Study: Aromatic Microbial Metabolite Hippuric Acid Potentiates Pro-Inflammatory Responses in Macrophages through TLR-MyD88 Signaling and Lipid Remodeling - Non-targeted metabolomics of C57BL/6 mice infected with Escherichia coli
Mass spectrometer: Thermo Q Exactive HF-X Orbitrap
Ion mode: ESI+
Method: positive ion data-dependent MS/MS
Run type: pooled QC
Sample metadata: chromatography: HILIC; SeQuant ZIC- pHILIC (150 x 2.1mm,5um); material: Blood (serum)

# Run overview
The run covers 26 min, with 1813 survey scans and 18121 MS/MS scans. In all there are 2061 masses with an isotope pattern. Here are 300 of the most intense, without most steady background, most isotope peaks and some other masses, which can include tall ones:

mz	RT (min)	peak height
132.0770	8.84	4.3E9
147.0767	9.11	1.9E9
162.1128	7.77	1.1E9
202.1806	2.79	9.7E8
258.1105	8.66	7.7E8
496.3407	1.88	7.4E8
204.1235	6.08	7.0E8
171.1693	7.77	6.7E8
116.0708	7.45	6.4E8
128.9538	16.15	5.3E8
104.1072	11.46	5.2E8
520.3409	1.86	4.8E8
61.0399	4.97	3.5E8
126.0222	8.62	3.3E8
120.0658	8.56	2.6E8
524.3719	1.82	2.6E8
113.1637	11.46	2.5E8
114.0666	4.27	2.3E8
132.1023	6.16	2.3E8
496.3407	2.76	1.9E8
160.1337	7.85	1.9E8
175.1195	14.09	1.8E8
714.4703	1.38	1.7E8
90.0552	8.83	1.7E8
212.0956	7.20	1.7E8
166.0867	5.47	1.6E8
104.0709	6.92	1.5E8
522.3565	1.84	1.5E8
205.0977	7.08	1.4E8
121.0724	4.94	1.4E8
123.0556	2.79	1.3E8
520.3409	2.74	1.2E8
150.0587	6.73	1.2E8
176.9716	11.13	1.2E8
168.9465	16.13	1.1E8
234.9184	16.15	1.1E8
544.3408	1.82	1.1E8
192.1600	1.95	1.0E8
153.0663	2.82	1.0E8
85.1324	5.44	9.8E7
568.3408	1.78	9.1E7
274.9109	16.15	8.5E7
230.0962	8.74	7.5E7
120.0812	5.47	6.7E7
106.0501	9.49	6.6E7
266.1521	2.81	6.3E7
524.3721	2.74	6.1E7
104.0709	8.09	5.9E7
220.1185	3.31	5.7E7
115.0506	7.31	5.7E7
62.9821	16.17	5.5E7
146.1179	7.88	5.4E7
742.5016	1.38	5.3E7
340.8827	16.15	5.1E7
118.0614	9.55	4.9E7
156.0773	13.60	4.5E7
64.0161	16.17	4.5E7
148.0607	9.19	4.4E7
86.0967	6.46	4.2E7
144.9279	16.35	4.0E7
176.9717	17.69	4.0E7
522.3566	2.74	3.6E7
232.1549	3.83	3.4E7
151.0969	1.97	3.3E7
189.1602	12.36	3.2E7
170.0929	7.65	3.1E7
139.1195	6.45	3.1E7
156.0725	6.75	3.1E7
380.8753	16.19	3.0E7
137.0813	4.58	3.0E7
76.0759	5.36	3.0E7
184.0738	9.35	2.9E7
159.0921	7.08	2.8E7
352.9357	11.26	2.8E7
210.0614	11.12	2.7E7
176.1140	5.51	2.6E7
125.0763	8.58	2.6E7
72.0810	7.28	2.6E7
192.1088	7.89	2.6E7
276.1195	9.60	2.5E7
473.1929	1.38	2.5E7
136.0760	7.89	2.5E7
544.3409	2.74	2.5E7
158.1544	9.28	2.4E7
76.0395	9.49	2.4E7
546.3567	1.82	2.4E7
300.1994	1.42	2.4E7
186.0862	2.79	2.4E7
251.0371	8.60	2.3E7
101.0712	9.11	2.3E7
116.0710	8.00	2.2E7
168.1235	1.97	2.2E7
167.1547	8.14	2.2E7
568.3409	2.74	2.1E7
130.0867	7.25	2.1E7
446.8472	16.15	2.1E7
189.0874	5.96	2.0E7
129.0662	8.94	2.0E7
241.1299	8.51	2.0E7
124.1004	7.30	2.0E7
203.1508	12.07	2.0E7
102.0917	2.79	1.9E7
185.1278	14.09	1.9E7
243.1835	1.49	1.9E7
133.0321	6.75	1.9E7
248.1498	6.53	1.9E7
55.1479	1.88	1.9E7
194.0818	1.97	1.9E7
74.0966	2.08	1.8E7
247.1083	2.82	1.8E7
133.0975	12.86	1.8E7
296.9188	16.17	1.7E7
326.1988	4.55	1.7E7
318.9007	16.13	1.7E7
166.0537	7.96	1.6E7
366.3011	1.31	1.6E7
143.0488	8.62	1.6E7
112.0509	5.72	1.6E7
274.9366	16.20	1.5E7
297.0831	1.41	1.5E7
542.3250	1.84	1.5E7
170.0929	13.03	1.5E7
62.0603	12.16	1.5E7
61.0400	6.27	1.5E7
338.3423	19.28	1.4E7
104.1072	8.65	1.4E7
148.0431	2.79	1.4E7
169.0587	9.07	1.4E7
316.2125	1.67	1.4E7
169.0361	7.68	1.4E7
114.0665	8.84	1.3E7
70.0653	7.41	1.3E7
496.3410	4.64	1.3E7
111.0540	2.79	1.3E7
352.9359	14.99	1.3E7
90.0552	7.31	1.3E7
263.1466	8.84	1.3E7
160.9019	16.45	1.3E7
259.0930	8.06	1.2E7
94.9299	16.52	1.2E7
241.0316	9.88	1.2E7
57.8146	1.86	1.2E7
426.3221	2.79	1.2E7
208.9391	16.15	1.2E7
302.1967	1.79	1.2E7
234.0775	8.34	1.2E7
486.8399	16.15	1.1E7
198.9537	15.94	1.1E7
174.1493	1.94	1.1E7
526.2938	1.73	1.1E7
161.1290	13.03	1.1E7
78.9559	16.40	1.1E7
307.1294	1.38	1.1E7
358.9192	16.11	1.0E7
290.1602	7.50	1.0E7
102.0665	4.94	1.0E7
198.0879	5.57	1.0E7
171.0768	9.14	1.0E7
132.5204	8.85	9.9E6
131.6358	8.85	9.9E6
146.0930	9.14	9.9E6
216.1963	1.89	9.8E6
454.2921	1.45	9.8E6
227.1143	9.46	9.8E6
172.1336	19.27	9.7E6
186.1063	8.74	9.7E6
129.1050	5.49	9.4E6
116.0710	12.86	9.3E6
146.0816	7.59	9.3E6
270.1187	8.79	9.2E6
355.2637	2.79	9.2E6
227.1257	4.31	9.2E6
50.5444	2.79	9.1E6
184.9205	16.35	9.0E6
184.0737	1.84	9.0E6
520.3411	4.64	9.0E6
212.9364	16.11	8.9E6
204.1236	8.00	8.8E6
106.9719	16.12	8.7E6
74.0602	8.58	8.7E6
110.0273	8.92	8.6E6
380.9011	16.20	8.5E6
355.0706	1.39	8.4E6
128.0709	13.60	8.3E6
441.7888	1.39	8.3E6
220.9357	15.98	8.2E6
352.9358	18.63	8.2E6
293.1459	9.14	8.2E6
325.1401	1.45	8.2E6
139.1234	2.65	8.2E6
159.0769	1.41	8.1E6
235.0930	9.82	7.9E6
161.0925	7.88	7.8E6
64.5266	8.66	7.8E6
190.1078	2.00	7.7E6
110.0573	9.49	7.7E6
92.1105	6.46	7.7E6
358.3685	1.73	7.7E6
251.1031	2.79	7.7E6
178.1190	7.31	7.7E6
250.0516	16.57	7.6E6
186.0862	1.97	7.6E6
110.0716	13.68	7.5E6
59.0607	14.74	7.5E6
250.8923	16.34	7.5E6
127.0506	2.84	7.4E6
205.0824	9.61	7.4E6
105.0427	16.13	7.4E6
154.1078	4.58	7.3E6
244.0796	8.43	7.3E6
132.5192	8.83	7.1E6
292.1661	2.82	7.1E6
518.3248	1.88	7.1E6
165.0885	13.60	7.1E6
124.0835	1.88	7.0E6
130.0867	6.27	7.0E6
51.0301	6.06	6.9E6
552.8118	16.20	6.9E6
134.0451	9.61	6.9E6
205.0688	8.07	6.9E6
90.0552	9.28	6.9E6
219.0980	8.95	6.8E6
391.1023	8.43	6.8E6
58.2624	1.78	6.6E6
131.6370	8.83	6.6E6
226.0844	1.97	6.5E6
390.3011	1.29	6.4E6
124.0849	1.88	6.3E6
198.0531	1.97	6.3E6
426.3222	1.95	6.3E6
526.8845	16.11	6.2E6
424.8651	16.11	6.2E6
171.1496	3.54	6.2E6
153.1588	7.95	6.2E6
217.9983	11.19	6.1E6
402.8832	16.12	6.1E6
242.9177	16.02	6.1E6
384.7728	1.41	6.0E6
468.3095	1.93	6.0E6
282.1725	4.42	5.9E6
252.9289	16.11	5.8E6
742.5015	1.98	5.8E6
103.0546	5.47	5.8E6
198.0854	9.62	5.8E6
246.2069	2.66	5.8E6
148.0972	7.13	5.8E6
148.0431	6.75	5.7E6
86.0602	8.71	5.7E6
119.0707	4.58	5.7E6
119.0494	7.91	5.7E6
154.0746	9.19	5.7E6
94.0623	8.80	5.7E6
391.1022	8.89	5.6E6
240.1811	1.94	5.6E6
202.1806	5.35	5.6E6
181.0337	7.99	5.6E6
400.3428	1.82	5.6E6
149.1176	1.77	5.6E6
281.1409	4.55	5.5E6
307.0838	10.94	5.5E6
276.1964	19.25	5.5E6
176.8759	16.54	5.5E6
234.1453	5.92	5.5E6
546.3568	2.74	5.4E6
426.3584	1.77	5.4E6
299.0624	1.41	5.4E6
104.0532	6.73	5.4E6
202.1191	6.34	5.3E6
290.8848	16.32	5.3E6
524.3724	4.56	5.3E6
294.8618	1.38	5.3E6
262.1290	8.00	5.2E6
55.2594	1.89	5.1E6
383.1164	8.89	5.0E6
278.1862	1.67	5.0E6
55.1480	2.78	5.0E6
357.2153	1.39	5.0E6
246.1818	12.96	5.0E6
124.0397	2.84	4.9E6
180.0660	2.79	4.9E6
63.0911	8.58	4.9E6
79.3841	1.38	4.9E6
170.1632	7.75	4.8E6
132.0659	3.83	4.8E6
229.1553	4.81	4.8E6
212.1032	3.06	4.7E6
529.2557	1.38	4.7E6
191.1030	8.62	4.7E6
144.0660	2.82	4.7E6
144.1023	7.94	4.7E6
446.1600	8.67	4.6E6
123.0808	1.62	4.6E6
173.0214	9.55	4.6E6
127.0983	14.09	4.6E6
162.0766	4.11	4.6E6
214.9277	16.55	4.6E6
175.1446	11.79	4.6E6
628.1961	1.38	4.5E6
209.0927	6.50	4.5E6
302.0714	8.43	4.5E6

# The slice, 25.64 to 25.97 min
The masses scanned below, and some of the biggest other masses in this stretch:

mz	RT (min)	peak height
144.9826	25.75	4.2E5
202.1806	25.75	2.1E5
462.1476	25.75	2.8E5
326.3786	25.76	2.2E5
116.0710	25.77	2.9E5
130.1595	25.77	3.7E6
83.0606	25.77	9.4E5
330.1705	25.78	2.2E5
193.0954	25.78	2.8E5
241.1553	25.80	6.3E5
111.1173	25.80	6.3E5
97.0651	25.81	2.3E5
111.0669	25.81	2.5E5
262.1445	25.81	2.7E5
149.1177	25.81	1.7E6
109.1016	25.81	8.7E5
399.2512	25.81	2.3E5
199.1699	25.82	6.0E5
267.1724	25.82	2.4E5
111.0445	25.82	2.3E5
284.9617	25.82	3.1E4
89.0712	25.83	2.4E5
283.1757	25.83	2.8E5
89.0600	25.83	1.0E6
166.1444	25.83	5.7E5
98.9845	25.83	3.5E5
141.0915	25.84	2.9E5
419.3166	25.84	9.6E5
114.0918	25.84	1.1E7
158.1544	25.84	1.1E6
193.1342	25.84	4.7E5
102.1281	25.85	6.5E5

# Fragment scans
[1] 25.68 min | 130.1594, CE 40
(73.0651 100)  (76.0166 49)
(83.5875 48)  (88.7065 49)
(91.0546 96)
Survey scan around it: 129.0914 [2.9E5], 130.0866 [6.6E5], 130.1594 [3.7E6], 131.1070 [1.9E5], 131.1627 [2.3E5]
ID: Ion formula C8H20N+; adduct and structure open. Much of the strong signal is not assigned to this ion.

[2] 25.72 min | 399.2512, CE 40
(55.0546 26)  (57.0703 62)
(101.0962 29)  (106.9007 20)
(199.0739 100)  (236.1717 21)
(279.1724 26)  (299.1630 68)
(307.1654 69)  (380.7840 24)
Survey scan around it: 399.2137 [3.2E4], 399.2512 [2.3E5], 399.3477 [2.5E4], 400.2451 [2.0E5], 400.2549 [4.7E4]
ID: Tri(butoxyethyl)phosphate, CCCCOCCOP(=O)(OCCOCCCC)OCCOCCCC or a close isomer (C18H39O7P, [M+H]+). (p = 0.90). Class: Organic phosphoric acids and derivatives.
Chance of each structure for C18H39O7P [M+H]+: Tri(butoxyethyl)phosphate, CCCCOCCOP(=O)(OCCOCCCC)OCCOCCCC, p=40%; tris[2-(2-methylpropoxy)ethyl] phosphate, CC(C)COCCOP(=O)(OCCOCC(C)C)OCCOCC(C)C, p=4%; something else, p=56%
Peak formulas, by exact mass: 55.0546 = C4H7+; 57.0703 = C4H9+; 101.0962 = C6H13O+; 199.0739 = C6H16O5P+; 279.1724 = C13H28O4P+; 299.1630 = C12H28O6P+

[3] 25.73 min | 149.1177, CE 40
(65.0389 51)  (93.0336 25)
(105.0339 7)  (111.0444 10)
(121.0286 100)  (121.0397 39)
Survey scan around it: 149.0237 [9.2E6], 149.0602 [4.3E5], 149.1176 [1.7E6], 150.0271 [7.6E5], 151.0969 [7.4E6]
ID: Best ion formula, uncertain: C7H17O3+. The spectrum may be mixed.

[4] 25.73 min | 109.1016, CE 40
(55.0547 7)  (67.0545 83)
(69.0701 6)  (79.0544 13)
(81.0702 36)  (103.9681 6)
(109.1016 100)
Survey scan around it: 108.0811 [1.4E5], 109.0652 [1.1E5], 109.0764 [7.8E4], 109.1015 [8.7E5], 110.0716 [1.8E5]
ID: Ion formula C8H13+; adduct and structure open. (p = 1.00).
Peak formulas, by exact mass: 55.0547 = C4H7+ loss of C4H6; 67.0545 = C5H7+ loss of C3H6; 69.0701 = C5H9+ loss of C3H4; 79.0544 = C6H7+ loss of C2H6; 81.0702 = C6H9+ loss of C2H4; 109.1016 = precursor

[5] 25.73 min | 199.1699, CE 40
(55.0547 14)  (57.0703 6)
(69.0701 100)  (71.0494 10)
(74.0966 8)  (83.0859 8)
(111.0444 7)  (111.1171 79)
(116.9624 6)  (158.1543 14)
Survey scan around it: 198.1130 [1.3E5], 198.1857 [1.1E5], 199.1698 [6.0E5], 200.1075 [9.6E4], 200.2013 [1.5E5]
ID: Ion formula C12H23O2+; adduct and structure open. (p = 1.00).
Peak formulas, by exact mass: 55.0547 = C4H7+; 57.0703 = C4H9+; 69.0701 = C5H9+; 71.0494 = C4H7O+; 83.0859 = C6H11+; 111.1171 = C8H15+ loss of C4H8O2

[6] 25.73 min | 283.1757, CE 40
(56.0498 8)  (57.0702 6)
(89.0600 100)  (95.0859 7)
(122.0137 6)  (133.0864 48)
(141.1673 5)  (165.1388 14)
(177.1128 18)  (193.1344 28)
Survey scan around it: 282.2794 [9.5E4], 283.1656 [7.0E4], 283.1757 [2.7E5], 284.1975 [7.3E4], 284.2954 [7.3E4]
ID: [M+H]+ of C12H26O7; best candidate, uncertain: Hexaethylene glycol, OCCOCCOCCOCCOCCOCCO. (p = 0.62). Class: Organooxygen compounds.
Chance of each structure for C12H26O7 [M+H]+: Hexaethylene glycol, OCCOCCOCCOCCOCCOCCO, p=62%; something else, p=38%
Peak formulas, by exact mass: 57.0702 = C4H9+; 89.0600 = C4H9O2+; 95.0859 = C7H11+; 133.0864 = C6H13O3+; 177.1128 = C8H17O4+

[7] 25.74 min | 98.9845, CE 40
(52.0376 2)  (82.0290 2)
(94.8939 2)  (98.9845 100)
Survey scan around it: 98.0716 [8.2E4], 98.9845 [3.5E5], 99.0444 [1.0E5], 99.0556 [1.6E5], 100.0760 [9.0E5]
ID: Best ion formula, uncertain: C2H4KO2+. Possibly formed in the source. The spectrum may be mixed.

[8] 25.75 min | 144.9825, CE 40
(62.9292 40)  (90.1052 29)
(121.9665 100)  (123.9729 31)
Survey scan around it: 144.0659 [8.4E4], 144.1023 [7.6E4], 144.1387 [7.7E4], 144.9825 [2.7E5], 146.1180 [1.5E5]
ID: Likely inorganic or metal-containing ion. (p = 0.65)

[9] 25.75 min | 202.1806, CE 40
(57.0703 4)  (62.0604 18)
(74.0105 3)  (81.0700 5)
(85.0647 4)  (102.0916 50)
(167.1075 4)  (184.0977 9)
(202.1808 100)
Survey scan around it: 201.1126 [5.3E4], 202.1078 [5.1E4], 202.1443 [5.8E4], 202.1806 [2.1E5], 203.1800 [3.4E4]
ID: Level 3: C11H23NO2 | [M+H]+ | 4-Hydroxy-1-(2-hydroxyethyl)-2,2,6,6-tetramethylpiperidine or isomer | CC1(C)CC(O)CC(C)(C)N1CCO.
Peak formulas, by exact mass: 57.0703 = C4H9+; 62.0604 = C2H8NO+; 81.0700 = C6H9+; 85.0647 = C5H9O+; 102.0916 = C5H12NO+; 202.1808 = precursor

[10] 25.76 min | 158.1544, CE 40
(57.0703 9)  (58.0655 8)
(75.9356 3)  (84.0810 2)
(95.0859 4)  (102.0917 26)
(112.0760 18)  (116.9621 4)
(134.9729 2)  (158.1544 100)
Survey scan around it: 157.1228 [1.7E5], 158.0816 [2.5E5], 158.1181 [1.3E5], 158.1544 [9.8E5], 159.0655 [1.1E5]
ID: Ion formula C9H20NO+; adduct and structure open. (p = 0.94).
Peak formulas, by exact mass: 57.0703 = C4H9+; 58.0655 = C3H8N+; 84.0810 = C5H10N+ loss of C4H10O; 95.0859 = C7H11+; 102.0917 = C5H12NO+ loss of C4H8; 158.1544 = precursor

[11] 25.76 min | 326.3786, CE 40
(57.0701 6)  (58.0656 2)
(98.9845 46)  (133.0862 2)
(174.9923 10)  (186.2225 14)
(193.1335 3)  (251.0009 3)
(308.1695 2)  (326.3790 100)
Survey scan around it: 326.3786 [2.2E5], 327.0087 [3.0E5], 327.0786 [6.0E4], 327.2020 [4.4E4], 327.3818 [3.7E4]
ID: Ion formula C22H48N+; adduct and structure open.

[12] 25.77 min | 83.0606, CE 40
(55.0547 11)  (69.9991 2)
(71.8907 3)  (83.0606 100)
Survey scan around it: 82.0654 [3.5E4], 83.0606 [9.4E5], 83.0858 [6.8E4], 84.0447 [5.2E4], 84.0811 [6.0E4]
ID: Ion formula C4H7N2+; adduct and structure open.

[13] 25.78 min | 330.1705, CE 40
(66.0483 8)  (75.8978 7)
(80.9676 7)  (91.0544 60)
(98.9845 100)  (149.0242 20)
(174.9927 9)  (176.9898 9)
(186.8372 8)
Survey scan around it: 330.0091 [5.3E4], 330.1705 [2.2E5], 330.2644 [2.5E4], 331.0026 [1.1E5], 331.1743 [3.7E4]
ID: Ion formula C19H24NO4+; adduct and structure open. Another ion of the same compound would help confirm this. Much of the strong signal is not assigned to this ion.

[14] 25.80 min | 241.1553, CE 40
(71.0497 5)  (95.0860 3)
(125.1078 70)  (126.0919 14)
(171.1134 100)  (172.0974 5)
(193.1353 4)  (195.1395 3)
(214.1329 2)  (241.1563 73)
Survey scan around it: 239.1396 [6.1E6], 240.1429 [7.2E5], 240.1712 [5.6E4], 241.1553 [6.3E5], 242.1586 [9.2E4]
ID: Ion formula C12H21N2O3+; adduct and structure open. (p = 0.91). Class: Carboxylic acids and derivatives.
Peak formulas, by exact mass: 71.0497 = C4H7O+; 125.1078 = C7H13N2+; 126.0919 = C7H12NO+; 171.1134 = C8H15N2O2+ loss of C4H6O; 172.0974 = C8H14NO3+ loss of C4H7N; 241.1563 = precursor

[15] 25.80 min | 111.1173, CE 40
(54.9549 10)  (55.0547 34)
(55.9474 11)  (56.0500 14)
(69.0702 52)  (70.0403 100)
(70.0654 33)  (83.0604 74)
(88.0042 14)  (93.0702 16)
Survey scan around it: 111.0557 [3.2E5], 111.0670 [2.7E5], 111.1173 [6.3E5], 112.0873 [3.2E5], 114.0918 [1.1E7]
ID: Precursor loses C3H6 to 69.0702, C4H8 to 55.0547. Low-mass fragments fit 69.0702 C5H9+, 55.0547 C4H7+. Formula: undetermined. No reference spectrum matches. The spectrum may be mixed.

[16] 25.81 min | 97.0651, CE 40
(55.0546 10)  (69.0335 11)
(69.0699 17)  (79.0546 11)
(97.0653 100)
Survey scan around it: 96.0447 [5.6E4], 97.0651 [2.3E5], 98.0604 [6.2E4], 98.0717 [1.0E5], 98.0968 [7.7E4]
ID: Ion formula C6H9O+; adduct and structure open. (p = 1.00).
Chance of each structure: 2-cyclohexen-1-one, O=C1C=CCCC1 as [M+H]+, p=10%; 5-hexenoic acid, C=CCCCC(=O)O as [M+H-H2O]+, p=3%; something else, p=87%
Peak formulas, by exact mass: 55.0546 = C4H7+ loss of C2H2O; 69.0335 = C4H5O+ loss of C2H4; 69.0699 = C5H9+ loss of CO; 79.0546 = C6H7+ loss of H2O; 97.0653 = precursor

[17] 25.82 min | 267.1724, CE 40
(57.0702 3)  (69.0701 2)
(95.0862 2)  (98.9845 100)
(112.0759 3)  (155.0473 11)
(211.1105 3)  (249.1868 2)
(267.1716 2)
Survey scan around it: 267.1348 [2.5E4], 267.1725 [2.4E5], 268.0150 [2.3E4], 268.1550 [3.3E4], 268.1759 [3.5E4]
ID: [M+H]+ of C12H27O4P: Tributyl phosphate, CCCCOP(=O)(OCCCC)OCCCC. (p = 0.91). Class: Organic phosphoric acids and derivatives.
Chance of each structure for C12H27O4P [M+H]+: Tributyl phosphate, CCCCOP(=O)(OCCCC)OCCCC, p=91%; something else, p=9%
Peak formulas, by exact mass: 98.9845 = H4O4P+; 155.0473 = C4H12O4P+; 267.1716 = precursor

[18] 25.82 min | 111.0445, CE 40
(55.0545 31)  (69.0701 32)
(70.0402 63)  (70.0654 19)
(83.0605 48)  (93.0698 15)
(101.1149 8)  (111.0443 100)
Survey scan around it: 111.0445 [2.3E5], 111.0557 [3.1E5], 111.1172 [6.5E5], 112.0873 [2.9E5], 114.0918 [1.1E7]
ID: Low-mass fragments fit 70.0402 C2H4N3+, 55.0545 C4H7+. Formula: undetermined. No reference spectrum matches. The spectrum may be mixed.

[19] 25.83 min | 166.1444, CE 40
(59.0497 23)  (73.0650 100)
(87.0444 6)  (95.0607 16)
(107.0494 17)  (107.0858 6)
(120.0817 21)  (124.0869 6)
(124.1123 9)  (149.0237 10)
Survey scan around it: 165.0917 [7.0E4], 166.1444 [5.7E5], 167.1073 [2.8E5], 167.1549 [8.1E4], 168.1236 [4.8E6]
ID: Ion C7H20NO3+, likely [M+NH4]+ of C7H16O3; structure open. (p = 0.92). Class: Organooxygen compounds.
Chance of each structure for C7H16O3 [M+NH4]+: 1-(1-methoxypropan-2-yloxy)propan-2-ol, COCC(C)OCC(C)O, p=13%; 1-(2-methoxypropoxy)propan-2-ol, COC(C)COCC(C)O, p=4%; 2-(1-methoxypropan-2-yloxy)propan-1-ol, COCC(C)OC(C)CO, p=4%; 1-ethoxy-2-(2-methoxyethoxy)ethane, CCOCCOCCOC, p=3%; something else, p=76%
Peak formulas, by exact mass: 59.0497 = C3H7O+; 73.0650 = C4H9O+; 87.0444 = C4H7O2+

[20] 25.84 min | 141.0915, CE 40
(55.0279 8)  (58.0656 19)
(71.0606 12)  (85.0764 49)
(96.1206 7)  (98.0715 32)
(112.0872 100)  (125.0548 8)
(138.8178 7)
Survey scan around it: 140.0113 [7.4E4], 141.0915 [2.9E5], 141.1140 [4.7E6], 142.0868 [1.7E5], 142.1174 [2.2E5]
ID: Ion C8H13O2+, likely [M+H]+ of C8H12O2; structure open. The spectrum may be mixed.

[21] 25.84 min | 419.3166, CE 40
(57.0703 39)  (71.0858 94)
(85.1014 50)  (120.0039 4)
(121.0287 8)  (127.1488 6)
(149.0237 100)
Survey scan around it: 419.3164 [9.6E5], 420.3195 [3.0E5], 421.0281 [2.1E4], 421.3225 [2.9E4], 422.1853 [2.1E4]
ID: Ion C26H43O4+, likely [M+H]+ of C26H42O4; structure open. (p = 0.98). Class: Benzene and substituted derivatives.
Peak formulas, by exact mass: 57.0703 = C4H9+; 71.0858 = C5H11+; 85.1014 = C6H13+; 121.0287 = C7H5O2+; 127.1488 = C9H19+; 149.0237 = C8H5O3+

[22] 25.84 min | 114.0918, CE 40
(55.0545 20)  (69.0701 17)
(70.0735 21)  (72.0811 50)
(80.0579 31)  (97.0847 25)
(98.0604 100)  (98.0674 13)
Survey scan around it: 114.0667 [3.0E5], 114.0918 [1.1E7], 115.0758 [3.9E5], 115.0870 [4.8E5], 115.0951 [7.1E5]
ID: Ion C6H12NO+, likely [M+H]+ of C6H11NO; structure open. (p = 0.99).
Chance of each structure: Caprolactam, OC1=NCCCCC1 as [M+H]+, p=29%; beta-Homovaline, CC(C)C(N)CC(=O)O as [M+H-H2O]+, p=7%; something else, p=64%
Peak formulas, by exact mass: 55.0545 = C4H7+ loss of C2H5NO; 69.0701 = C5H9+ loss of CH3NO; 72.0811 = C4H10N+ loss of C2H2O; 98.0604 = C5H8NO+ loss of CH4

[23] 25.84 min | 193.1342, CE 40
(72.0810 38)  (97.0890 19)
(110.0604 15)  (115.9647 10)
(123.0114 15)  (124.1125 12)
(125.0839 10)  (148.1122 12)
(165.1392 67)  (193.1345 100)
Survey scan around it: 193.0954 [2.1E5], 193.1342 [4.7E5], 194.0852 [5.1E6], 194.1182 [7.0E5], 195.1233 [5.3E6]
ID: Ion formula C11H17N2O+; adduct and structure open. (p = 0.94).
Peak formulas, by exact mass: 72.0810 = C4H10N+; 110.0604 = C6H8NO+ loss of C5H9N; 124.1125 = C8H14N+ loss of C3H3NO; 148.1122 = C10H14N+ loss of CH3NO; 165.1392 = C10H17N2+ loss of CO; 193.1345 = precursor

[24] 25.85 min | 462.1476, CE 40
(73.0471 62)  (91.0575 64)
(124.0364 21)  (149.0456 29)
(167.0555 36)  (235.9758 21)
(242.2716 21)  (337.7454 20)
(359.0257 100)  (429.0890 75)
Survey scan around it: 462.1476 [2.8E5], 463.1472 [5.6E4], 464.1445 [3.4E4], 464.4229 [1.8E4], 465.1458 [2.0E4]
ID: Likely siloxane background ion. (p = 0.95)

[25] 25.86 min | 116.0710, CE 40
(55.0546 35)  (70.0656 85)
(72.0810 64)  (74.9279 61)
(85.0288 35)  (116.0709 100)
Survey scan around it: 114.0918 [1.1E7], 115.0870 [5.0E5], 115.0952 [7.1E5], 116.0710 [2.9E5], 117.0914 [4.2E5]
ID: Ion formula C5H10NO2+; adduct and structure open. (p = 0.99).
Chance of each structure for C5H9NO2 [M+H]+: 3-amino-5-methyloxolan-2-one, CC1CC(N)C(=O)O1, p=14%; Proline, O=C(O)C1CCCN1, p=6%; norcoronamic acid, CC1CC1(N)C(=O)O, p=4%; something else, p=76%
Peak formulas, by exact mass: 55.0546 = C4H7+ loss of CH3NO2; 70.0656 = C4H8N+ loss of CH2O2; 72.0810 = C4H10N+ loss of CO2; 85.0288 = C4H5O2+ loss of CH5N; 116.0709 = precursor

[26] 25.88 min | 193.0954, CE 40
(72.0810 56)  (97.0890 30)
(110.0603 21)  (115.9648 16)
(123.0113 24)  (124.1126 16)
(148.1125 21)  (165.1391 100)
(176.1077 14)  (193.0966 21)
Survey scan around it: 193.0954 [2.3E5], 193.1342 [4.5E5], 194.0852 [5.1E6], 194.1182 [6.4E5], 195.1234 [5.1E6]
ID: Ion formula C8H14N2NaO2+; adduct and structure open. Another ion of the same compound would help confirm this. The spectrum may be mixed.

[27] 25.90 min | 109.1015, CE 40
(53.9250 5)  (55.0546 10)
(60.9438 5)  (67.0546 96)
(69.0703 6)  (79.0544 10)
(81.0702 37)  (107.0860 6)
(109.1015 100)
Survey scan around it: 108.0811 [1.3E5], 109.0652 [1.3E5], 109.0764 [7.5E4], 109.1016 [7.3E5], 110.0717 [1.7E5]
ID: Ion formula C8H13+; adduct and structure open. (p = 1.00).
Peak formulas, by exact mass: 55.0546 = C4H7+ loss of C4H6; 67.0546 = C5H7+ loss of C3H6; 69.0703 = C5H9+ loss of C3H4; 79.0544 = C6H7+ loss of C2H6; 81.0702 = C6H9+ loss of C2H4; 109.1015 = precursor

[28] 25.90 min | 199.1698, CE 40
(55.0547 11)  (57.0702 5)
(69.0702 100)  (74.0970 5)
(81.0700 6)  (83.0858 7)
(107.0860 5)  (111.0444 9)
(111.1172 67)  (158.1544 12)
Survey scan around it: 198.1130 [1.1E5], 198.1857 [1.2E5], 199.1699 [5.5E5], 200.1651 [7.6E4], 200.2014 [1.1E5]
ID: Ion formula C12H23O2+; adduct and structure open. (p = 1.00).
Peak formulas, by exact mass: 55.0547 = C4H7+; 57.0702 = C4H9+; 69.0702 = C5H9+; 81.0700 = C6H9+; 83.0858 = C6H11+; 107.0860 = C8H11+; 111.1172 = C8H15+ loss of C4H8O2

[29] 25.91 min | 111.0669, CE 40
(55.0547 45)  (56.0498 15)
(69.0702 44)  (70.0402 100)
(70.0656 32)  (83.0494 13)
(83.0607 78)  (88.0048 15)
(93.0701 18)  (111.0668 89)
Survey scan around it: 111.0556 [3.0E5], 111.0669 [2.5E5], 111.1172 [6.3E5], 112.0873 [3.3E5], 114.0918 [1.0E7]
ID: Ion formula C4H7N4+; adduct and structure open. The spectrum may be mixed.

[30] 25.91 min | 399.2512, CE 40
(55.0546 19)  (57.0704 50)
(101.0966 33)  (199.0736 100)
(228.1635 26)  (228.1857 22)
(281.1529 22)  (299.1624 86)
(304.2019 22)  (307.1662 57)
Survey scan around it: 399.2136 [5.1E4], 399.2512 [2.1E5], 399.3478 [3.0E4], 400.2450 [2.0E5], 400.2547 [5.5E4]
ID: Tri(butoxyethyl)phosphate, CCCCOCCOP(=O)(OCCOCCCC)OCCOCCCC or a close isomer (C18H39O7P, [M+H]+). (p = 1.00). Class: Organic phosphoric acids and derivatives.
Chance of each structure for C18H39O7P [M+H]+: Tri(butoxyethyl)phosphate, CCCCOCCOP(=O)(OCCOCCCC)OCCOCCCC, p=44%; tris[1-(2-methylpropoxy)ethyl] phosphate, CC(C)COC(C)OP(=O)(OC(C)OCC(C)C)OC(C)OCC(C)C, p=3%; something else, p=53%
Peak formulas, by exact mass: 55.0546 = C4H7+; 57.0704 = C4H9+; 101.0966 = C6H13O+; 199.0736 = C6H16O5P+; 281.1529 = C12H26O5P+; 299.1624 = C12H28O6P+

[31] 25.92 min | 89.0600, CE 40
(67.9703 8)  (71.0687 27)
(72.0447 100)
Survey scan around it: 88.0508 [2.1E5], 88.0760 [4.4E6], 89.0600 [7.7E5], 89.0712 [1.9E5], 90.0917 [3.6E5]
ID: Best ion formula, uncertain: C4H9O2+.

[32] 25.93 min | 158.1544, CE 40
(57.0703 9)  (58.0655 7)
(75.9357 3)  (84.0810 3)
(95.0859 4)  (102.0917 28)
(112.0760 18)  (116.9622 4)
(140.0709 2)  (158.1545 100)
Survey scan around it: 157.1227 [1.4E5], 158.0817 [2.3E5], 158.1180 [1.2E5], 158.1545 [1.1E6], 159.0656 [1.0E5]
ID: Ion formula C9H20NO+; adduct and structure open. (p = 0.93).
Peak formulas, by exact mass: 57.0703 = C4H9+; 58.0655 = C3H8N+; 84.0810 = C5H10N+ loss of C4H10O; 95.0859 = C7H11+; 102.0917 = C5H12NO+ loss of C4H8; 158.1545 = precursor

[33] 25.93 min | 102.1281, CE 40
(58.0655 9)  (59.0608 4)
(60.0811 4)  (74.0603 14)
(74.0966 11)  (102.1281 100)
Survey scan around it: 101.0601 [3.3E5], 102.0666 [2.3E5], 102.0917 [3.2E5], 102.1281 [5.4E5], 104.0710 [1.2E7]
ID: Ion C6H16N+, likely [M+H]+ of C6H15N; structure open. (p = 0.91) Class: Organonitrogen compounds. The spectrum may be mixed.
Chance of each structure for C6H15N [M+H]+: Triethylamine, CCN(CC)CC, p=37%; hexylamine, CCCCCCN, p=21%; 1,3-Dimethylbutylamine, CC(C)CC(C)N, p=7%; something else, p=35%
Peak formulas, by exact mass: 58.0655 = C3H8N+ loss of C3H8; 60.0811 = C3H10N+ loss of C3H6; 74.0966 = C4H12N+ loss of C2H4; 102.1281 = precursor

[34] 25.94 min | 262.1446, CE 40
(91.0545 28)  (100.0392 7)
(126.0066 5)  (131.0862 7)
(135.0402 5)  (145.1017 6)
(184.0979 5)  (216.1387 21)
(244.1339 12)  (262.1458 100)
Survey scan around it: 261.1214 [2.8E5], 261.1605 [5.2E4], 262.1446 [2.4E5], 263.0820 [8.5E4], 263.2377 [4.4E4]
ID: Ion C15H20NO3+, likely [M+H]+ of C15H19NO3; structure open. (p = 0.90).
Peak formulas, by exact mass: 91.0545 = C7H7+; 100.0392 = C4H6NO2+; 131.0862 = C10H11+; 145.1017 = C11H13+; 184.0979 = C9H14NO3+ loss of C6H6; 216.1387 = C14H18NO+ loss of CH2O2; 244.1339 = C15H18NO2+ loss of H2O; 262.1458 = precursor

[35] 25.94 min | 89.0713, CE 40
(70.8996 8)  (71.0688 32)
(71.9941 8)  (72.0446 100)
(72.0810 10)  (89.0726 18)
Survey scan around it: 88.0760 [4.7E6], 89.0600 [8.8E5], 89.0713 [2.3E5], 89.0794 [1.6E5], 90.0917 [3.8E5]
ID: Precursor loses NH3 to 72.0446. Low-mass fragments fit 72.0446 C3H6NO+. Formula: undetermined. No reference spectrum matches. The spectrum may be mixed.

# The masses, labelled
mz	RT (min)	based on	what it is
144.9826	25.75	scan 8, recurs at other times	probably an inorganic or metal-containing ion (perhaps background, or a peak's tail)
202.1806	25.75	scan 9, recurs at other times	tentatively 4-Hydroxy-1-(2-hydroxyethyl)-2,2,6,6-tetramethylpiperidine or an isomer, C11H23NO2 [M+H]+, usually a lab contaminant (perhaps background, or a peak's tail)
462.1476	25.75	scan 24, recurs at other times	probably a siloxane background ion (perhaps background, or a peak's tail)
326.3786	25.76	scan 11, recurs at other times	probably C22H48N+ (perhaps background, or a peak's tail)
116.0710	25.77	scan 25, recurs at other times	C5H10NO2+ (perhaps background, or a peak's tail)
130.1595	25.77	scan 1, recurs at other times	probably C8H20N+ (the spectrum may be mixed) (perhaps background, or a peak's tail)
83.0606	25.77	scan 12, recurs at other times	probably C4H7N2+ (perhaps background, or a peak's tail)
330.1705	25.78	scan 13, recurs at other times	probably C19H24NO4+ (the spectrum may be mixed) (perhaps background, or a peak's tail)
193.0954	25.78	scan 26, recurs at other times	probably C8H14N2NaO2+ (the spectrum may be mixed) (perhaps background, or a peak's tail)
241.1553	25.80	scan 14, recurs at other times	C12H21N2O3+ (perhaps background, or a peak's tail)
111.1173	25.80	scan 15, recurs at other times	unknown (perhaps background, or a peak's tail)
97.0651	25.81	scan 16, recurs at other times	C6H9O+ (perhaps background, or a peak's tail)
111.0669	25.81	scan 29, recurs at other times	probably C4H7N4+ (the spectrum may be mixed) (perhaps background, or a peak's tail)
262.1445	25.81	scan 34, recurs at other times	probably C15H19NO3 [M+H]+ (perhaps background, or a peak's tail)
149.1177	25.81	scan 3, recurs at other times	tentatively C7H17O3+ (the spectrum may be mixed) (perhaps background, or a peak's tail)
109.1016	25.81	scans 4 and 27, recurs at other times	C8H13+ (perhaps background, or a peak's tail)
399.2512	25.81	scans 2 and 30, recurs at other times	Tri(butoxyethyl)phosphate or an isomer, C18H39O7P [M+H]+, usually a lab contaminant (perhaps background, or a peak's tail)
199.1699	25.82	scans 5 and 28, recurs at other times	C12H23O2+ (perhaps background, or a peak's tail)
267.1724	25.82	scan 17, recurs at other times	Tributyl phosphate, C12H27O4P [M+H]+, usually a lab contaminant (perhaps background, or a peak's tail)
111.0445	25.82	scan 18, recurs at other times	unknown (perhaps background, or a peak's tail)
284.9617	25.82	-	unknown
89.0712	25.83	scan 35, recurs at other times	unknown (perhaps background, or a peak's tail)
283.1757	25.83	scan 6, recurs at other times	tentatively Hexaethylene glycol, C12H26O7 [M+H]+, usually a lab contaminant (perhaps background, or a peak's tail)
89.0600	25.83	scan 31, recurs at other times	tentatively C4H9O2+ (perhaps background, or a peak's tail)
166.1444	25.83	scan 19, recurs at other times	probably C7H16O3 [M+NH4]+ (perhaps background, or a peak's tail)
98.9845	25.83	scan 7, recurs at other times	tentatively C2H4KO2+ (the spectrum may be mixed) (perhaps background, or a peak's tail)
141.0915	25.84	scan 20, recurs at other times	probably C8H12O2 [M+H]+ (the spectrum may be mixed) (perhaps background, or a peak's tail)
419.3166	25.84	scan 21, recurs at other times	probably C26H42O4 [M+H]+ (perhaps background, or a peak's tail)
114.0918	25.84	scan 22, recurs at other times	probably C6H11NO [M+H]+ (perhaps background, or a peak's tail)
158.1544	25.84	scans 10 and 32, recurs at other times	C9H20NO+ (perhaps background, or a peak's tail)
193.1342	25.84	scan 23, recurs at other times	C11H17N2O+ (perhaps background, or a peak's tail)
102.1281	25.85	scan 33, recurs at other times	probably C6H15N [M+H]+ (the spectrum may be mixed) (perhaps background, or a peak's tail)